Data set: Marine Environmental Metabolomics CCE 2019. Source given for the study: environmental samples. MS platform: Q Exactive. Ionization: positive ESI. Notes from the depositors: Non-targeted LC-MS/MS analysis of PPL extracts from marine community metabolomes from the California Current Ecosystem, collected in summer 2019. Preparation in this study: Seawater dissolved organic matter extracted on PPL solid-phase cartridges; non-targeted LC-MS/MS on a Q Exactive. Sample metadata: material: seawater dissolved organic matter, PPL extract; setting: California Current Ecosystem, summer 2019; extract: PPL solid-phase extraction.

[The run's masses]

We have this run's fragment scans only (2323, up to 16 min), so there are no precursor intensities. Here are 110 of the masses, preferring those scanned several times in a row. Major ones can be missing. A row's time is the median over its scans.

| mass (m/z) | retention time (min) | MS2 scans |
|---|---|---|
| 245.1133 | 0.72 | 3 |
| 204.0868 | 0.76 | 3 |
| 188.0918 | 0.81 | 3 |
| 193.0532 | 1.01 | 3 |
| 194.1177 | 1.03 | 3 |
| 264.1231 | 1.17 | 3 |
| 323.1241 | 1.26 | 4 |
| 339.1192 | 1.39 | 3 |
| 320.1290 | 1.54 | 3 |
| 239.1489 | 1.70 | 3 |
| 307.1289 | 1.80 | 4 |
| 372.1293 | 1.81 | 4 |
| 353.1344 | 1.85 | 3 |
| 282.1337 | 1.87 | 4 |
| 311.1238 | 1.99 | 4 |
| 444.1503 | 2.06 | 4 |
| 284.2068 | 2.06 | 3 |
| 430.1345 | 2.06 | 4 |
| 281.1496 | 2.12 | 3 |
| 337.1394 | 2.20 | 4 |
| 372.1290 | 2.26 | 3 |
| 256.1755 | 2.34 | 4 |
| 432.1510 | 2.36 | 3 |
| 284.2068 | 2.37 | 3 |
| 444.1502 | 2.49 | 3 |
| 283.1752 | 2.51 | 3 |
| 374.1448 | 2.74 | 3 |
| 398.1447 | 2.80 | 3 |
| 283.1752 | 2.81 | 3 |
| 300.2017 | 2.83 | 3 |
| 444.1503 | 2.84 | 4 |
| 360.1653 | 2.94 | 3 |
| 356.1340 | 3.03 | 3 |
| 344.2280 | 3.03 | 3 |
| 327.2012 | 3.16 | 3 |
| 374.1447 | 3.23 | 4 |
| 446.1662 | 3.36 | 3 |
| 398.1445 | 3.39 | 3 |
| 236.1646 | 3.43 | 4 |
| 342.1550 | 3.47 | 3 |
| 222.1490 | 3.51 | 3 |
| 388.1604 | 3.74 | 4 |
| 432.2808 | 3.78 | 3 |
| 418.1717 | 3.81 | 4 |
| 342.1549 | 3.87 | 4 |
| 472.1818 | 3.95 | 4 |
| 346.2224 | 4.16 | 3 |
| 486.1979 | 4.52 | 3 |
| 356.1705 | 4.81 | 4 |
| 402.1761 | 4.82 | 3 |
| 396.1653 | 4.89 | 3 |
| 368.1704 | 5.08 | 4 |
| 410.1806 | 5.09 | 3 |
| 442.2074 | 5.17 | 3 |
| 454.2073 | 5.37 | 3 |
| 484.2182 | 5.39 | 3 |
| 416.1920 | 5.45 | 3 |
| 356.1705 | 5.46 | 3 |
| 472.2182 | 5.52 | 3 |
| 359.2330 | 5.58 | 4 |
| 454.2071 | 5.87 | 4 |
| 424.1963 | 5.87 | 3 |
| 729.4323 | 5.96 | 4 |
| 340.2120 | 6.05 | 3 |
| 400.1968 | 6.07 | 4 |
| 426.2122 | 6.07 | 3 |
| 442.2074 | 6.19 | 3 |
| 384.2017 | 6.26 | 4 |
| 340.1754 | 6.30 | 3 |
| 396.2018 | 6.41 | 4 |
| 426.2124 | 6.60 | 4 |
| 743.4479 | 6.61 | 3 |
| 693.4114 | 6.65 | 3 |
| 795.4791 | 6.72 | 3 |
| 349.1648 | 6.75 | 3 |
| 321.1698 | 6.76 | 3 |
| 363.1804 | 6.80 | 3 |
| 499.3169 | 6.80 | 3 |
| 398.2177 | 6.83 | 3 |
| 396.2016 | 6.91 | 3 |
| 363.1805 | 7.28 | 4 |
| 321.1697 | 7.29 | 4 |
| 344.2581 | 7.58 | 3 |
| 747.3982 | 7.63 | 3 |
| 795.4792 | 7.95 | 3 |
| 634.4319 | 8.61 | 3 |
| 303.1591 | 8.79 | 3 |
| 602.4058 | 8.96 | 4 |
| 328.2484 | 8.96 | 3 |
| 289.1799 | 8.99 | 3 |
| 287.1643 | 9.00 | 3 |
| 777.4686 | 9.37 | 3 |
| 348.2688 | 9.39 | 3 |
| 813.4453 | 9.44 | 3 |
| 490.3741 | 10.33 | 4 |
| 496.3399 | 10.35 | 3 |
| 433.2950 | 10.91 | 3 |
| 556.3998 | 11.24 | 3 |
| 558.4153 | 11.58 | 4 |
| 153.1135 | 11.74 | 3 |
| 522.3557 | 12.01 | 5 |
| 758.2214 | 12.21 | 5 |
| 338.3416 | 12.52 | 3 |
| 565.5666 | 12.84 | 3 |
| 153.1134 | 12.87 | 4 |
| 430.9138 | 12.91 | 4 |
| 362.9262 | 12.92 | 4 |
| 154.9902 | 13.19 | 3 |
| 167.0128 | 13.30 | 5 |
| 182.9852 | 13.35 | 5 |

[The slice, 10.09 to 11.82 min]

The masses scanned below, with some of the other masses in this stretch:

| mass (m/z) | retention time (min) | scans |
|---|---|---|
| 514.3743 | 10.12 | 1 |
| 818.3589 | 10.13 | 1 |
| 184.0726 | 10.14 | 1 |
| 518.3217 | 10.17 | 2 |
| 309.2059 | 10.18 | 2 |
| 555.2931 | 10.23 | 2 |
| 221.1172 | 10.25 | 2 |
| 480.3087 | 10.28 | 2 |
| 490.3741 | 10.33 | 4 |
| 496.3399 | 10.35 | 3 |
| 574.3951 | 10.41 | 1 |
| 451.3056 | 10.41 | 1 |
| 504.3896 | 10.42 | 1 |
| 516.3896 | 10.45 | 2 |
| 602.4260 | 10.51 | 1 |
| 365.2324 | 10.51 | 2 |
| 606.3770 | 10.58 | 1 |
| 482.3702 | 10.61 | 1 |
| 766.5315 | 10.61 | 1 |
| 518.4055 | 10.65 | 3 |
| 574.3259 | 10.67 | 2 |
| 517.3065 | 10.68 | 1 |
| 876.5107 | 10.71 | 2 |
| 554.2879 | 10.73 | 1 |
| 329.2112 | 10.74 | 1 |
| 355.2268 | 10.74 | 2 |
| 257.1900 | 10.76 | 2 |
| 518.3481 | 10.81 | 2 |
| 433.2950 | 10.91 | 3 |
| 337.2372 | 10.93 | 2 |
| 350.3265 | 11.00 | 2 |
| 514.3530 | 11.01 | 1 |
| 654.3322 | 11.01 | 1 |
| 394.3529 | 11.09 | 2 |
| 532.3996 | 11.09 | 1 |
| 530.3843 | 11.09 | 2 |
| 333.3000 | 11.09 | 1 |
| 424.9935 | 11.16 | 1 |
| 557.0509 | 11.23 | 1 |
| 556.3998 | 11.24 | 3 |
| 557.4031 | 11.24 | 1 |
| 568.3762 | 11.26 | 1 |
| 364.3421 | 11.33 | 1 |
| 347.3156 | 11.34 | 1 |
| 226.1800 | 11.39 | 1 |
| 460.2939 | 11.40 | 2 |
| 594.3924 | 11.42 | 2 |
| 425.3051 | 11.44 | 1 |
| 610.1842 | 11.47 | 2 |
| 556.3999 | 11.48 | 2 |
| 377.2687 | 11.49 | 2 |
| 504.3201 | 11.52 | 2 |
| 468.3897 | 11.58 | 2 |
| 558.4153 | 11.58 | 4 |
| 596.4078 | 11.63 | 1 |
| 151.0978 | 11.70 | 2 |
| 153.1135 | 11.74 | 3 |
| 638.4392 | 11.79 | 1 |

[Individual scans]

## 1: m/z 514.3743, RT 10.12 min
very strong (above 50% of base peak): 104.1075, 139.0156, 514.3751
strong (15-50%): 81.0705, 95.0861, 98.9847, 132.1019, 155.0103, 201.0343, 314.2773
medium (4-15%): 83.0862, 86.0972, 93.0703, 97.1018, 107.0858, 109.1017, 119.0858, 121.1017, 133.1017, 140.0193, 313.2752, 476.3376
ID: Tentative composition C28H52NO7+. Estimated probability 0.59.
Peak assignments:
- m/z 514.3751 C28H52NO7+ precursor
- m/z 313.2752 C19H37O3+
- m/z 132.1019 C6H14NO2+
- m/z 121.1017 C9H13+
- m/z 119.0858 C9H11+
- m/z 109.1017 C8H13+
- m/z 107.0858 C8H11+
- m/z 104.1075 C5H14NO+
- m/z 97.1018 C7H13+
- m/z 95.0861 C7H11+
- m/z 93.0703 C7H9+
- m/z 86.0972 C5H12N+
- m/z 83.0862 C6H11+
- m/z 81.0705 C6H9+

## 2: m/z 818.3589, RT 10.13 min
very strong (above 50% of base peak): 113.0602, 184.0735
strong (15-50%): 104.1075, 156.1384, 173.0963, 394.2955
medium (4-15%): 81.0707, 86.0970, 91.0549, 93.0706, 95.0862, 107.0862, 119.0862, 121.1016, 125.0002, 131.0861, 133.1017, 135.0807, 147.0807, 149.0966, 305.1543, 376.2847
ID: Fragments with one fitting formula: 156.1384 C9H18NO+, 149.0966 C10H13O+, 135.0807 C9H11O+, 131.0861 C10H11+, 121.1016 C9H13+, 119.0862 C9H11+, 113.0602 C6H9O2+, 104.1075 C5H14NO+, 95.0862 C7H11+, 93.0706 C7H9+, 91.0549 C7H7+, 86.0970 C5H12N+. Commonly read as 104.1075 (choline), though other structures fit. No confident formula. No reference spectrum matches.

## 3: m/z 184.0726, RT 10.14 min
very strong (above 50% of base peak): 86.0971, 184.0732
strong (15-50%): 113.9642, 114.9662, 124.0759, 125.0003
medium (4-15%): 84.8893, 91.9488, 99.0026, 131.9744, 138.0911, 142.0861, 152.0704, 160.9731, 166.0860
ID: Tentative composition C5H15NO4P+. May be an in-source fragment.

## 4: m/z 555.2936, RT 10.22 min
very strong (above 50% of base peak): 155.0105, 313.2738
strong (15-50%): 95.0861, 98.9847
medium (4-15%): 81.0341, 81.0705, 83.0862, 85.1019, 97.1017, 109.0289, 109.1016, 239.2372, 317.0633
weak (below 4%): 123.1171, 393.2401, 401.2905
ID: Likely the lipid LPI 16:0 (C25H49O12P, [M+H-H2O]+). Estimated probability 0.83.
Peak assignments:
- m/z 317.0633 C9H18O10P+
- m/z 313.2738 C19H37O3+
- m/z 239.2372 C16H31O+
- m/z 155.0105 C3H8O5P+
- m/z 109.1016 C8H13+
- m/z 109.0289 C6H5O2+
- m/z 98.9847 H4O4P+
- m/z 97.1017 C7H13+
- m/z 95.0861 C7H11+
- m/z 85.1019 C6H13+
- m/z 83.0862 C6H11+
- m/z 81.0705 C6H9+
- m/z 81.0341 C5H5O+

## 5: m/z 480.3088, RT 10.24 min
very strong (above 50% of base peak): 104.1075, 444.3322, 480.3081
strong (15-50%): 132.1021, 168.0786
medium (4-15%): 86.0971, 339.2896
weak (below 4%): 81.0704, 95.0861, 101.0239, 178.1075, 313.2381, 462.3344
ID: The ion is C23H47NO7P+. Estimated probability 0.96. Likely class: Glycerophospholipids. This scan alone may not settle the call.
Peak assignments:
- m/z 480.3081 C23H47NO7P+ precursor
- m/z 339.2896 C21H39O3+
- m/z 168.0786 C5H15NO3P+
- m/z 132.1021 C6H14NO2+
- m/z 104.1075 C5H14NO+
- m/z 86.0971 C5H12N+

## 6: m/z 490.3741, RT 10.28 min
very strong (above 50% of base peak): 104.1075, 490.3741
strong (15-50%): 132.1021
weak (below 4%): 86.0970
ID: Likely LDGCC 16:0, CCCCCCCCCCCCCCCC(=O)OCC(O)COC(OCC[N+](C)(C)C)C(=O)[O-] or a close isomer (C26H51NO7, [M+H]+). Estimated probability 0.84.
Peak assignments:
- m/z 490.3741 C26H52NO7+ precursor
- m/z 132.1021 C6H14NO2+
- m/z 104.1075 C5H14NO+

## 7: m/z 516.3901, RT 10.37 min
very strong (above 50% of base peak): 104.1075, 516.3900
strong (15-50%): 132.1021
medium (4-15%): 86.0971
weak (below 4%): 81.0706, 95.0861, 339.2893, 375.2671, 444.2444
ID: Tentatively LDGCC 18:1, CCCCCCCCC=CCCCCCCCC(=O)OCC(O)COC(OCC[N+](C)(C)C)C(=O)[O-] or a related isomer (C28H53NO7, [M+H]+). Estimated probability 0.62.
Peak assignments:
- m/z 516.3900 C28H54NO7+ precursor
- m/z 132.1021 C6H14NO2+
- m/z 104.1075 C5H14NO+
- m/z 86.0971 C5H12N+

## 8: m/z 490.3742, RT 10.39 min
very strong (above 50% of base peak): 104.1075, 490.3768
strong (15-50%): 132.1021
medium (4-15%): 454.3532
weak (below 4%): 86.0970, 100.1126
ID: Likely LDGCC 16:0, CCCCCCCCCCCCCCCC(=O)OCC(O)COC(OCC[N+](C)(C)C)C(=O)[O-] or a close isomer (C26H51NO7, [M+H]+). Estimated probability 0.83.
Peak assignments:
- m/z 490.3768 C26H52NO7+ precursor
- m/z 454.3532 C26H48NO5+ (2 H2O lost)
- m/z 132.1021 C6H14NO2+
- m/z 104.1075 C5H14NO+

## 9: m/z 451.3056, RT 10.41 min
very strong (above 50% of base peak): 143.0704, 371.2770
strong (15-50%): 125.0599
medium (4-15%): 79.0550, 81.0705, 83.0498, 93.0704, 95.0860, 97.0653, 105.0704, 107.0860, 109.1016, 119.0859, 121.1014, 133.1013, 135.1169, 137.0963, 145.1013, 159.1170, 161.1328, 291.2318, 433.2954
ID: Ion C26H43O6+, likely [M+H]+ of C26H42O6; structure open. Estimated probability 0.83.
Peak assignments:
- m/z 433.2954 C26H41O5+ (H2O lost)
- m/z 291.2318 C19H31O2+
- m/z 161.1328 C12H17+
- m/z 159.1170 C12H15+
- m/z 143.0704 C7H11O3+
- m/z 137.0963 C9H13O+
- m/z 135.1169 C10H15+
- m/z 125.0599 C7H9O2+
- m/z 121.1014 C9H13+
- m/z 119.0859 C9H11+
- m/z 109.1016 C8H13+
- m/z 107.0860 C8H11+
- m/z 105.0704 C8H9+
- m/z 97.0653 C6H9O+
- m/z 95.0860 C7H11+
- m/z 93.0704 C7H9+
- m/z 83.0498 C5H7O+
- m/z 81.0705 C6H9+
- m/z 79.0550 C6H7+

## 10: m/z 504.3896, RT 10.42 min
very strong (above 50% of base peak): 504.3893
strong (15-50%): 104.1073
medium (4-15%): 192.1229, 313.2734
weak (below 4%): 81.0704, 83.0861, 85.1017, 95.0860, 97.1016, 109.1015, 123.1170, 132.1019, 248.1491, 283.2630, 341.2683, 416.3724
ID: Tentative formulas, best first: C27H54NO7+, score 0.81. Assuming C27H54NO7+: assigned product ions: 248.1491 C11H22NO5+, 192.1229 C8H18NO4+, 123.1170 C9H15+, 109.1015 C8H13+, 97.1016 C7H13+, 95.0860 C7H11+, 85.1017 C6H13+, 83.0861 C6H11+, 81.0704 C6H9+. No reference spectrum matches.

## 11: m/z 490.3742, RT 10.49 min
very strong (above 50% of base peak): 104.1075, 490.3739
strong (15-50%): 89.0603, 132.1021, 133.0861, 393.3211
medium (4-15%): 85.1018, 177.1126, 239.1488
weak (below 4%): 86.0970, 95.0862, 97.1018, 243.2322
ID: Likely LDGCC 16:0, CCCCCCCCCCCCCCCC(=O)OCC(O)COC(OCC[N+](C)(C)C)C(=O)[O-] or a close isomer (C26H51NO7, [M+H]+). Estimated probability 0.76.
Peak assignments:
- m/z 490.3739 C26H52NO7+ precursor
- m/z 393.3211 C21H45O6+ (C5H7NO lost)
- m/z 239.1488 C10H23O6+
- m/z 132.1021 C6H14NO2+
- m/z 104.1075 C5H14NO+
- m/z 85.1018 C6H13+

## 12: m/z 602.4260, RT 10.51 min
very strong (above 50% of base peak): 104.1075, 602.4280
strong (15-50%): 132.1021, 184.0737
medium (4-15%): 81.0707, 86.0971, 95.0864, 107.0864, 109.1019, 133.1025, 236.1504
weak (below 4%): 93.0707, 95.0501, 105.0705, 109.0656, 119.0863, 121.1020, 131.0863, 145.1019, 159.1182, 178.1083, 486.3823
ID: Tentative formulas, best first: C32H60NO9+, score 0.63. Assuming C32H60NO9+: assigned product ions: 236.1504 C10H22NO5+, 109.1019 C8H13+, 107.0864 C8H11+, 95.0864 C7H11+, 81.0707 C6H9+. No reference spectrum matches.

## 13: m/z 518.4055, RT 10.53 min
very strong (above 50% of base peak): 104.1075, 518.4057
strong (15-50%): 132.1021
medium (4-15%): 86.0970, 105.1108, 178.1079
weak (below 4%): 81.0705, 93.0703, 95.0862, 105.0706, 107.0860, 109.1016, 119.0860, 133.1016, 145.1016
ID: Tentatively LDGCC 18:0, CCCCCCCCCCCCCCCCCC(=O)OCC(O)COC(OCC[N+](C)(C)C)C(=O)[O-] or a related isomer (C28H55NO7, [M+H]+). Estimated probability 0.58.
Peak assignments:
- m/z 518.4057 C28H56NO7+ precursor
- m/z 178.1079 C7H16NO4+
- m/z 132.1021 C6H14NO2+
- m/z 104.1075 C5H14NO+
- m/z 86.0970 C5H12N+

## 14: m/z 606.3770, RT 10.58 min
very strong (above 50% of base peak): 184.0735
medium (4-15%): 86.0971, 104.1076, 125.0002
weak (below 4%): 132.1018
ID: A weak lead: PC 22:2;O, C30H56NO9P, [M+H]+. Estimated probability 0.54.
Peak assignments:
- m/z 184.0735 C5H15NO4P+
- m/z 125.0002 C2H6O4P+
- m/z 104.1076 C5H14NO+
- m/z 86.0971 C5H12N+

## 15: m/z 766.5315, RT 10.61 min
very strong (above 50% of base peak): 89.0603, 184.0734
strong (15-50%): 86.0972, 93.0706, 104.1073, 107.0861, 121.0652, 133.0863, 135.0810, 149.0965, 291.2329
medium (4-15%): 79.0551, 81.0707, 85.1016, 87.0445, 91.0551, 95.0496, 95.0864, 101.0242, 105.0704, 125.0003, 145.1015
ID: Fragments with one fitting formula: 149.0965 C10H13O+, 135.0810 C9H11O+, 121.0652 C8H9O+, 107.0861 C8H11+, 105.0704 C8H9+, 104.1073 C5H14NO+, 95.0496 C6H7O+, 93.0706 C7H9+, 89.0603 C4H9O2+, 87.0445 C4H7O2+, 86.0972 C5H12N+, 85.1016 C6H13+. Commonly read as 104.1073 (choline), 89.0603 (polyethylene glycol unit), though other structures fit. No confident formula. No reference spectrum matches.

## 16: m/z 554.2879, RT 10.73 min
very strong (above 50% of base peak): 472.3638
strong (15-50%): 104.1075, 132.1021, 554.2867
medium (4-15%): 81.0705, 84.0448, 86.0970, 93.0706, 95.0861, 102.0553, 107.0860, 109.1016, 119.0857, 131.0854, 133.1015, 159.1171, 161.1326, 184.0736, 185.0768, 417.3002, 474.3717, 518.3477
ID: Fragments with one fitting formula: 159.1171 C12H15+, 132.1021 C6H14NO2+, 109.1016 C8H13+, 107.0860 C8H11+, 104.1075 C5H14NO+, 95.0861 C7H11+, 93.0706 C7H9+, 84.0448 C4H6NO+, 81.0705 C6H9+. Commonly read as 104.1075 (choline), though other structures fit. No confident formula. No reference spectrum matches.

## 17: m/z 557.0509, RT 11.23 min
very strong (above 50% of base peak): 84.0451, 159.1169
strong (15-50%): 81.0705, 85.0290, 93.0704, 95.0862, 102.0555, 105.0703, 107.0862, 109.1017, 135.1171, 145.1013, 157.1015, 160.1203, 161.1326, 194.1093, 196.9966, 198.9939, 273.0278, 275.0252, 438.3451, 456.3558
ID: Fragments with one fitting formula: 161.1326 C12H17+, 159.1169 C12H15+, 157.1015 C12H13+, 135.1171 C10H15+, 109.1017 C8H13+, 107.0862 C8H11+, 105.0703 C8H9+, 102.0555 C4H8NO2+, 95.0862 C7H11+, 93.0704 C7H9+, 85.0290 C4H5O2+, 84.0451 C4H6NO+, 81.0705 C6H9+. Commonly read as 84.0451 (glutamate or glutamine fragment), though other structures fit. No confident formula. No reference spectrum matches.

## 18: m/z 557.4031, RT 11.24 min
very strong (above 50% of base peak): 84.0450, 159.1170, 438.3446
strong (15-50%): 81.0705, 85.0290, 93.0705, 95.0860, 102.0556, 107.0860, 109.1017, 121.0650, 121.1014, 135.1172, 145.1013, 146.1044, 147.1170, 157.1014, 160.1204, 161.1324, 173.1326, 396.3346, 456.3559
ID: Ion C34H54NO5+, likely [M+H]+ of C34H53NO5; structure open. What was isolated is the M+1 isotope of that ion. Estimated probability 0.77.

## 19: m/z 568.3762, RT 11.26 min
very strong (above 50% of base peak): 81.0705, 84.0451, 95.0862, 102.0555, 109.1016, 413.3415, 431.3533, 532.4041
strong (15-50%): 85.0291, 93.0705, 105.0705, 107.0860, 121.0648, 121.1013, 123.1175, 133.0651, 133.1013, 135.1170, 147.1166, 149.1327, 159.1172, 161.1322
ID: Tentative formulas, best first: C31H55NO6P+, score 0.76. Top candidate: [M+H]+ of C31H54NO6P. Assuming C31H55NO6P+: fragment formulas: 431.3533 C28H47O3+, 413.3415 C28H45O2+, 161.1322 C12H17+, 159.1172 C12H15+, 149.1327 C11H17+, 147.1166 C11H15+, 135.1170 C10H15+, 133.0651 C9H9O+, 123.1175 C9H15+, 121.1013 C9H13+, 121.0648 C8H9O+, 109.1016 C8H13+, 107.0860 C8H11+, 105.0705 C8H9+, 102.0555 C4H8NO2+, 95.0862 C7H11+, 93.0705 C7H9+, 85.0291 C4H5O2+, 84.0451 C4H6NO+, 81.0705 C6H9+. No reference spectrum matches.

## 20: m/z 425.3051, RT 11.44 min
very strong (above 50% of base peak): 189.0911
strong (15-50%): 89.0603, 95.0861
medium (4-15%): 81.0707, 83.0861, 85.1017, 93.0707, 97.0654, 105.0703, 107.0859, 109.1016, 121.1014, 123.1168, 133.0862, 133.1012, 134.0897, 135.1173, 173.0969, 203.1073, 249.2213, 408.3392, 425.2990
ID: Tentative composition C28H41O3+. Estimated probability 0.82.
Peak assignments:
- m/z 249.2213 C17H29O+
- m/z 203.1073 C13H15O2+
- m/z 189.0911 C12H13O2+
- m/z 173.0969 C12H13O+
- m/z 135.1173 C10H15+
- m/z 123.1168 C9H15+
- m/z 121.1014 C9H13+
- m/z 109.1016 C8H13+
- m/z 107.0859 C8H11+
- m/z 105.0703 C8H9+
- m/z 97.0654 C6H9O+
- m/z 95.0861 C7H11+
- m/z 93.0707 C7H9+
- m/z 85.1017 C6H13+
- m/z 83.0861 C6H11+
- m/z 81.0707 C6H9+

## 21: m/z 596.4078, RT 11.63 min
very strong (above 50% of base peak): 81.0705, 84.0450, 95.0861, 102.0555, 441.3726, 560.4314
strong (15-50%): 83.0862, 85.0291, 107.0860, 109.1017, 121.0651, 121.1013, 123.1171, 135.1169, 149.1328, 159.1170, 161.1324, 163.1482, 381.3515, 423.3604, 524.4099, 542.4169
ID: Tentative formulas, best first: C33H59NO6P+, score 0.78. Top candidate: [M+H]+ of C33H58NO6P. Assuming C33H59NO6P+: fragment formulas: 441.3726 C30H49O2+, 423.3604 C23H52O4P+, 381.3515 C28H45+, 163.1482 C12H19+, 161.1324 C12H17+, 159.1170 C12H15+, 149.1328 C11H17+, 135.1169 C10H15+, 123.1171 C9H15+, 121.1013 C9H13+, 121.0651 C8H9O+, 109.1017 C8H13+, 107.0860 C8H11+, 102.0555 C4H8NO2+, 95.0861 C7H11+, 85.0291 C4H5O2+, 84.0450 C4H6NO+, 83.0862 C6H11+, 81.0705 C6H9+. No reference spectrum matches.

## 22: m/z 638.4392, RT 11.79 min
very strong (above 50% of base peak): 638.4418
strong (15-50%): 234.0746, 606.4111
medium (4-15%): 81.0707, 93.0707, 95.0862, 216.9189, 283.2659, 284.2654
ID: Fragments with one fitting formula: 95.0862 C7H11+, 93.0707 C7H9+. No confident formula. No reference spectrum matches.

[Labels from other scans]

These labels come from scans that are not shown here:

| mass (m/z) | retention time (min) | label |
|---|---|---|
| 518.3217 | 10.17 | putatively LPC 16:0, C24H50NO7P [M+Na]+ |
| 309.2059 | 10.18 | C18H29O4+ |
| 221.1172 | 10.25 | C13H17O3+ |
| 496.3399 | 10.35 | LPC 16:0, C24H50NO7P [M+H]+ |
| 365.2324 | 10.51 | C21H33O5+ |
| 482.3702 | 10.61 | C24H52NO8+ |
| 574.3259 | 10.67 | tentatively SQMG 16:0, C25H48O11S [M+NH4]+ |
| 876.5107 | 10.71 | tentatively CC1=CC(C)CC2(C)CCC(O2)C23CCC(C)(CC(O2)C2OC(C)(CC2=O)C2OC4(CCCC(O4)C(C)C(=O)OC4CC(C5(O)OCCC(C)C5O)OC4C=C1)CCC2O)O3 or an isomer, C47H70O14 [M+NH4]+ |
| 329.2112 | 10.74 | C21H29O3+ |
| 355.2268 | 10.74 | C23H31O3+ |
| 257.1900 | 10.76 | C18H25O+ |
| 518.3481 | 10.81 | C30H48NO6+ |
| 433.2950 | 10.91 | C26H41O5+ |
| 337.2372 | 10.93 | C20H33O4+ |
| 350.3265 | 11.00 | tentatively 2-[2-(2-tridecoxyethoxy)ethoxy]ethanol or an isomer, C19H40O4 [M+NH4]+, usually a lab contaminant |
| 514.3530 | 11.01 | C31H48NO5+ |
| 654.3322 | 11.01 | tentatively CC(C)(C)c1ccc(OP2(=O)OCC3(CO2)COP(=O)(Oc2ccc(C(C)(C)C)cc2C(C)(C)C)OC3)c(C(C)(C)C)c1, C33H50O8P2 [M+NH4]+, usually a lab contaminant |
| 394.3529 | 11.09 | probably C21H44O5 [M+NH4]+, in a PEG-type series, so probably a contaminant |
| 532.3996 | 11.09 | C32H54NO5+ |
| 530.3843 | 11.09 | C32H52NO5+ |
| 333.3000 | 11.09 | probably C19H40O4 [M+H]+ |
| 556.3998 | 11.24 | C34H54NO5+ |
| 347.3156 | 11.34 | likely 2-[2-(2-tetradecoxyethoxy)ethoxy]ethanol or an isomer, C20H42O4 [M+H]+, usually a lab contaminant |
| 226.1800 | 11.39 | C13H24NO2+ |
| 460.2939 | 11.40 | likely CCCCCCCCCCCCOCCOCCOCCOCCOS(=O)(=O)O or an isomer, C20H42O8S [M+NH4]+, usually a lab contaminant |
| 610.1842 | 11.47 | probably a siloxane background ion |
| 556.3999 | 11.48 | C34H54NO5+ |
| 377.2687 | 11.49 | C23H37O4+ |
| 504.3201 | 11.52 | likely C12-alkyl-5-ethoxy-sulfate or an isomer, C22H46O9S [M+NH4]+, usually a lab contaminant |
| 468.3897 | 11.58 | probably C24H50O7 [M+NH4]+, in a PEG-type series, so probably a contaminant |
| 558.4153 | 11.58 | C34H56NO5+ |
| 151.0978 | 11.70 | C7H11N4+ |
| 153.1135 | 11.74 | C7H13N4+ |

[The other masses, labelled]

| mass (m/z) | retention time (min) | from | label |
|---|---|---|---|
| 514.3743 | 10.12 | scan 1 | tentatively C28H52NO7+ |
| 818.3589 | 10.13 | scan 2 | not assigned |
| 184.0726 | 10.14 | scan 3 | tentatively C5H15NO4P+ |
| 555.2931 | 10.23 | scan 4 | likely LPI 16:0, C25H49O12P [M+H-H2O]+ |
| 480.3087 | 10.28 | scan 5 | probably C23H47NO7P+ |
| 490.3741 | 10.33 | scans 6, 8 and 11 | likely LDGCC 16:0 or an isomer, C26H51NO7 [M+H]+ |
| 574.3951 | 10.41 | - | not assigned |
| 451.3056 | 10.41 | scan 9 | probably C26H42O6 [M+H]+ |
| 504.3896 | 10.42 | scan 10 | not assigned |
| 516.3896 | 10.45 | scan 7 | tentatively LDGCC 18:1 or an isomer, C28H53NO7 [M+H]+ |
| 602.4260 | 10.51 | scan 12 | not assigned |
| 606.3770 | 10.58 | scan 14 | tentatively PC 22:2;O, C30H56NO9P [M+H]+ |
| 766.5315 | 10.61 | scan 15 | not assigned |
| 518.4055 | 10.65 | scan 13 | tentatively LDGCC 18:0 or an isomer, C28H55NO7 [M+H]+ |
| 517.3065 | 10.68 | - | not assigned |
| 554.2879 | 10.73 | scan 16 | not assigned |
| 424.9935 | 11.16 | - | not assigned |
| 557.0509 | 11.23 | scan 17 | not assigned |
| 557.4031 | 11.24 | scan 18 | perhaps an isotope peak of C34H54NO5+ |
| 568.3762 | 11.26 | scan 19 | not assigned |
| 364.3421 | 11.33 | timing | probably [M+NH4]+ of the molecule that gives 347.3156 (likely 2-[2-(2-tetradecoxyethoxy)ethoxy]ethanol or an isomer), usually a lab contaminant |
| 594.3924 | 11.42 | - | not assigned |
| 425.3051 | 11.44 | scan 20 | tentatively C28H41O3+ |
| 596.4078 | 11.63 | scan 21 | not assigned |
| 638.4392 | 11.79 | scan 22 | not assigned |

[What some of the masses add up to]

- At 11.34 min, 2 masses probably come from one molecule, likely 2-[2-(2-tetradecoxyethoxy)ethoxy]ethanol or an isomer (C20H42O4), usually a lab contaminant: 347.3156 [M+H]+ and 364.3421 [M+NH4]+.